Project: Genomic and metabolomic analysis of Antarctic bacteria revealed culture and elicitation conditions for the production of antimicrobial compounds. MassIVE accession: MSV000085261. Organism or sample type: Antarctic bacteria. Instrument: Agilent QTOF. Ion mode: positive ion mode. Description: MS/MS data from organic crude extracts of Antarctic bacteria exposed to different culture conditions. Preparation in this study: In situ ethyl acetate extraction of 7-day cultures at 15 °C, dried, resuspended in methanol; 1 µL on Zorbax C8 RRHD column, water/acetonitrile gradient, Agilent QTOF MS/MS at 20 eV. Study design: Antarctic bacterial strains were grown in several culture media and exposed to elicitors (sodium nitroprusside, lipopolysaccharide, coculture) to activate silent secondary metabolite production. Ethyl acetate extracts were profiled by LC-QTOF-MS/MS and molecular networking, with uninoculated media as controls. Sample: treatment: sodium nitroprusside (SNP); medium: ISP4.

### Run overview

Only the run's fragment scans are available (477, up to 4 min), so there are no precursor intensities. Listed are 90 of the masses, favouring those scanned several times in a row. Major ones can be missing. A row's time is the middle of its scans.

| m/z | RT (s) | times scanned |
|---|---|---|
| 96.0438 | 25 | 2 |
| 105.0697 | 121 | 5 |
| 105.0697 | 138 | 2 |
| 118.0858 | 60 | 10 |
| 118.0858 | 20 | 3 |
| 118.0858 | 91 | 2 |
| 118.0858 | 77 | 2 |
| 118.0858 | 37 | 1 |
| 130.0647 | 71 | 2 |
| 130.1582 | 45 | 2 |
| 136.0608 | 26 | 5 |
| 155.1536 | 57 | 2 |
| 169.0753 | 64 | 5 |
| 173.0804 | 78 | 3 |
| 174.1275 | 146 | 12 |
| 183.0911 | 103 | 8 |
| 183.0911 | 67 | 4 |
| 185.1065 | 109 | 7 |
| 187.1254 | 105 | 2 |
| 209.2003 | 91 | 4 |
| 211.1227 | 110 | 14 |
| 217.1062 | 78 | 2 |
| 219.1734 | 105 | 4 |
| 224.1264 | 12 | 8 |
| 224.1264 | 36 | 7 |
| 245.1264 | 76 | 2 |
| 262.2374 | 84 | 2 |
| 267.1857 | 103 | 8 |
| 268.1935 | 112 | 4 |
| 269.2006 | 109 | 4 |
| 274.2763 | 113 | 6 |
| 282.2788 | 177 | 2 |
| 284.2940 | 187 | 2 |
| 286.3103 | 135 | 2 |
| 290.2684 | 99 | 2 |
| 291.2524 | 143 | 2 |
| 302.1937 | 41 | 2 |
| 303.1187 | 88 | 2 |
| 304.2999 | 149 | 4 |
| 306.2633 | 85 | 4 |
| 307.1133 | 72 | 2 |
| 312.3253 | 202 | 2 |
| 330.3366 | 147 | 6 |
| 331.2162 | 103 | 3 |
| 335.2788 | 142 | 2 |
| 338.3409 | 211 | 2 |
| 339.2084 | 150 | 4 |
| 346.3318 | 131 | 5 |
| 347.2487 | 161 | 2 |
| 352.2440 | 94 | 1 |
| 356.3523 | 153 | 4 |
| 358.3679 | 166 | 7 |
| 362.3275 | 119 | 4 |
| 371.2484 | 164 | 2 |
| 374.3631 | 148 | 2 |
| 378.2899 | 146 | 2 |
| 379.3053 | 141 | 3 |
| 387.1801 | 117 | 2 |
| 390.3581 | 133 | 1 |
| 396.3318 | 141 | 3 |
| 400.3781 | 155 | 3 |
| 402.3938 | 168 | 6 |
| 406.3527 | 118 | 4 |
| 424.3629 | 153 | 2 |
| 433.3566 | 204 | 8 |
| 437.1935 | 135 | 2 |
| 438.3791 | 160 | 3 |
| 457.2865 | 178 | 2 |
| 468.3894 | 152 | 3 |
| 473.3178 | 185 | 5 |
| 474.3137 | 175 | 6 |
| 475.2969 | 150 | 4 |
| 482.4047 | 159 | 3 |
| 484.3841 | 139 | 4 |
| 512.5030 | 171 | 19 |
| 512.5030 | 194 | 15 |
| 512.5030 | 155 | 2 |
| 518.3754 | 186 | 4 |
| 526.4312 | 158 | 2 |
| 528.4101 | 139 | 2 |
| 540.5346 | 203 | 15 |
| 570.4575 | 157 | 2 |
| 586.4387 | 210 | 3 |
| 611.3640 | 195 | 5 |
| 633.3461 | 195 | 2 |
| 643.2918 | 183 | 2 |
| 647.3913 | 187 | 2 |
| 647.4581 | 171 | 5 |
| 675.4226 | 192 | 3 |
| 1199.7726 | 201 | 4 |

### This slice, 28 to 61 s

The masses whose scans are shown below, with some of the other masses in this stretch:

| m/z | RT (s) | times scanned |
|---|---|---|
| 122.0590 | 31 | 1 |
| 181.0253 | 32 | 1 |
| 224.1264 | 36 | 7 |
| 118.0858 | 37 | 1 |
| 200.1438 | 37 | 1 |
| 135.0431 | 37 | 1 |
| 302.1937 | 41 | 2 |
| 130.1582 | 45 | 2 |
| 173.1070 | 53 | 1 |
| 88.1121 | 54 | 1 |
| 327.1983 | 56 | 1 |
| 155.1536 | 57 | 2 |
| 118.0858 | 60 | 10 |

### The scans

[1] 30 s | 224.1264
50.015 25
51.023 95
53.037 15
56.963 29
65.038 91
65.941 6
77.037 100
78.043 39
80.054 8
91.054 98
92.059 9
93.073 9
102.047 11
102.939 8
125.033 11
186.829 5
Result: Ion formula C12H18NO3+; adduct and structure open. This scan alone may not settle the call.
Peaks:
- 51.023 C4H3+ loss of C8H15NO3
- 53.037 C4H5+ loss of C8H13NO3
- 65.038 C5H5+ loss of C7H13NO3
- 77.037 C6H5+ loss of C6H13NO3
- 91.054 C7H7+ loss of C5H11NO3

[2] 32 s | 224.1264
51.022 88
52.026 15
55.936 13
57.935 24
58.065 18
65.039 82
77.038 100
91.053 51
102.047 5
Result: Ion formula C12H18NO3+; adduct and structure open. This scan alone may not settle the call.
Peaks:
- 51.022 C4H3+ loss of C8H15NO3
- 58.065 C3H8N+ loss of C9H10O3
- 65.039 C5H5+ loss of C7H13NO3
- 77.038 C6H5+ loss of C6H13NO3
- 91.053 C7H7+ loss of C5H11NO3

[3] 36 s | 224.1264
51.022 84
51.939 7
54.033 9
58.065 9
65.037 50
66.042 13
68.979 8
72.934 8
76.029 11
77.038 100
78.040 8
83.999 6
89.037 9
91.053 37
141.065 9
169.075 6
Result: Ion formula C12H18NO3+; adduct and structure open. This scan alone may not settle the call.
Peaks:
- 51.022 C4H3+ loss of C8H15NO3
- 54.033 C3H4N+ loss of C9H14O3
- 58.065 C3H8N+ loss of C9H10O3
- 65.037 C5H5+ loss of C7H13NO3
- 77.038 C6H5+ loss of C6H13NO3
- 89.037 C7H5+ loss of C5H13NO3
- 91.053 C7H7+ loss of C5H11NO3

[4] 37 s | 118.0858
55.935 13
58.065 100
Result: Ion formula C5H12NO2+; adduct and structure open.
Peaks:
- 58.065 C3H8N+ loss of C2H4O2

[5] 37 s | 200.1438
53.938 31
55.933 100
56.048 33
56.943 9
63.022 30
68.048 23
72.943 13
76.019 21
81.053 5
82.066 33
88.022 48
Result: Fragments with one fitting formula: 82.066 C5H8N+, 56.048 C3H6N+.

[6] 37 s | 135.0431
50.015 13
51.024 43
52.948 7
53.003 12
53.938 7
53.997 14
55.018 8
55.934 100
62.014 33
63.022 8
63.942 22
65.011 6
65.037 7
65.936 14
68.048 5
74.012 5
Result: Best ion formula, uncertain: C8H7O2+. Much of the strong signal is not assigned to this ion.

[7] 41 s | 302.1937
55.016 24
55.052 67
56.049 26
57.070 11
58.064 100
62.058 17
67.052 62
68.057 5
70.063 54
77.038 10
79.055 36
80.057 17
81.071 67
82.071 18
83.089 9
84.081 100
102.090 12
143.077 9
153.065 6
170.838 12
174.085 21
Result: Likely formula C15H27NO5 ([M+H]+, ion C15H28NO5+).
Peaks:
- 56.049 C3H6N+
- 57.070 C4H9+
- 58.064 C3H8N+
- 62.058 C2H8NO+
- 67.052 C5H7+
- 77.038 C6H5+
- 79.055 C6H7+
- 81.071 C6H9+
- 84.081 C5H10N+
- 102.090 C5H12NO+
Structure candidates for C15H27NO5 [M+H]+, most likely first:
- CC1(C)CC(OC(=O)CCC(=O)O)CC(C)(C)N1CCO, p=11%
- CC1(C)CC(O)CC(C)(C)N1CCOC(=O)CCC(=O)O, p=4%
- none of these, p=85%

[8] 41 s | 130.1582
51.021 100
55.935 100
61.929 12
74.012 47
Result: Best ion formula, uncertain: C8H20N+. This scan alone may not settle the call. Much of the strong signal is not assigned to this ion.

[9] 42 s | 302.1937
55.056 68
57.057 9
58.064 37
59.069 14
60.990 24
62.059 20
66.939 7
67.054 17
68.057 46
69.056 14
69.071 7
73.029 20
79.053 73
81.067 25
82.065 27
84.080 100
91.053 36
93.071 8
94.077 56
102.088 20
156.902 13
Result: Likely formula C15H27NO5 ([M+H]+, ion C15H28NO5+). This scan alone may not settle the call.
Peaks:
- 58.064 C3H8N+
- 62.059 C2H8NO+
- 67.054 C5H7+
- 69.071 C5H9+
- 73.029 C3H5O2+
- 79.053 C6H7+
- 82.065 C5H8N+
- 84.080 C5H10N+
- 91.053 C7H7+
- 93.071 C7H9+
Structure candidates for C15H27NO5 [M+H]+, most likely first:
- CC1(C)CC(OC(=O)CCC(=O)O)CC(C)(C)N1CCO, p=8%
- CC1(C)CC(O)CC(C)(C)N1CCOC(=O)CCC(=O)O, p=3%
- none of these, p=89%

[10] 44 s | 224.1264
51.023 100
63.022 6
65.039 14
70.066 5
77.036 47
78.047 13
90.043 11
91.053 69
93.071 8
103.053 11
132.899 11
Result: Ion formula C12H18NO3+; adduct and structure open. This scan alone may not settle the call.
Peaks:
- 51.023 C4H3+ loss of C8H15NO3
- 63.022 C5H3+ loss of C7H15NO3
- 65.039 C5H5+ loss of C7H13NO3
- 70.066 C4H8N+ loss of C8H10O3
- 91.053 C7H7+ loss of C5H11NO3
- 93.071 C7H9+ loss of C5H9NO3
- 103.053 C8H7+ loss of C4H11NO3

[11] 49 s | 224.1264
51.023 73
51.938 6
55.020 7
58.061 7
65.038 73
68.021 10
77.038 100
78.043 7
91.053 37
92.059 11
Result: Best ion formula, uncertain: C12H18NO3+. This scan alone may not settle the call.
Peaks:
- 51.023 C4H3+ loss of C8H15NO3
- 65.038 C5H5+ loss of C7H13NO3
- 77.038 C6H5+ loss of C6H13NO3
- 91.053 C7H7+ loss of C5H11NO3

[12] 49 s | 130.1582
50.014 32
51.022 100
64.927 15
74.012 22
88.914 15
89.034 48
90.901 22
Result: Ion formula C8H20N+; adduct and structure open. This scan alone may not settle the call. Much of the strong signal is not assigned to this ion.

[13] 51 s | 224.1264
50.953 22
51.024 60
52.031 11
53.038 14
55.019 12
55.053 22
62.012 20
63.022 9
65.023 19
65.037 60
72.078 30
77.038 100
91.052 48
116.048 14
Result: Ion formula C12H18NO3+; adduct and structure open. This scan alone may not settle the call.
Peaks:
- 51.024 C4H3+ loss of C8H15NO3
- 53.038 C4H5+ loss of C8H13NO3
- 55.019 C3H3O+ loss of C9H15NO2
- 55.053 C4H7+ loss of C8H11NO3
- 63.022 C5H3+ loss of C7H15NO3
- 65.023 CH5O3+ loss of C11H13N
- 65.037 C5H5+ loss of C7H13NO3
- 77.038 C6H5+ loss of C6H13NO3
- 91.052 C7H7+ loss of C5H11NO3
- 116.048 C8H6N+

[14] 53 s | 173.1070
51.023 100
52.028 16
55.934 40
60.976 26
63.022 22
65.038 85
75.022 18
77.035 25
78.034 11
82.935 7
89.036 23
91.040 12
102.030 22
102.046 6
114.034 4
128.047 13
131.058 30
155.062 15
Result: Ion formula C11H13N2+; adduct and structure open.
Peaks:
- 51.023 C4H3+ loss of C7H10N2
- 63.022 C5H3+ loss of C6H10N2
- 65.038 C5H5+ loss of C6H8N2
- 78.034 C5H4N+ loss of C6H9N

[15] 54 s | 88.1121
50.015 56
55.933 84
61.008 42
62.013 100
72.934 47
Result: Best ion formula, uncertain: C5H14N+. Much of the strong signal is not assigned to this ion.

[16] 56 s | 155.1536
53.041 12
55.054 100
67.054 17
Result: Likely formula C9H18N2 ([M+H]+, ion C9H19N2+).
Peaks:
- 55.054 C4H7+ loss of C5H12N2
- 67.054 C5H7+ loss of C4H12N2

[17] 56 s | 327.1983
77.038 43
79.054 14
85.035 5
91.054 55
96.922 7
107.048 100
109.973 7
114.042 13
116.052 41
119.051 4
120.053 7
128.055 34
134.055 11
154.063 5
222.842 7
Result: Fragments with one fitting formula: 91.054 C7H7+, 79.054 C6H7+, 77.038 C6H5+. Commonly read as 91.054 (benzyl or tropylium), though other structures fit.

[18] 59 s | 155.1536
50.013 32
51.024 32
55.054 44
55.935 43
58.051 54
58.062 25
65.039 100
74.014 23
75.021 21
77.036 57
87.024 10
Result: Ion formula C9H19N2+; adduct and structure open. This scan alone may not settle the call.
Peaks:
- 51.024 C4H3+
- 55.054 C4H7+ loss of C5H12N2
- 65.039 C5H5+

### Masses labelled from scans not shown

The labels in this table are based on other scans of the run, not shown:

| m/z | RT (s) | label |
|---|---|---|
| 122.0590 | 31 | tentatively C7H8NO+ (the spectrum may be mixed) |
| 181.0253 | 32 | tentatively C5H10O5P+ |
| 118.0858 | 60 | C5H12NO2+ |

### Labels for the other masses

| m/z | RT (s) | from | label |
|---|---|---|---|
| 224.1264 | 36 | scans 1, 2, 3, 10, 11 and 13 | probably C12H18NO3+ |
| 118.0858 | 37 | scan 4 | C5H12NO2+ |
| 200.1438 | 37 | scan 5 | no label |
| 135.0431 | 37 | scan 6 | tentatively C8H7O2+ (the spectrum may be mixed) |
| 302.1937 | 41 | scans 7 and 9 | probably C15H27NO5 [M+H]+ |
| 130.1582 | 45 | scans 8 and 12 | tentatively C8H20N+ (the spectrum may be mixed) |
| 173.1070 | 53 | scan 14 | C11H13N2+ |
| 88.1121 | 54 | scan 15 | tentatively C5H14N+ (the spectrum may be mixed) |
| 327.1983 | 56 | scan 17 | no label |
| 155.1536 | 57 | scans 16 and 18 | probably C9H18N2 [M+H]+ |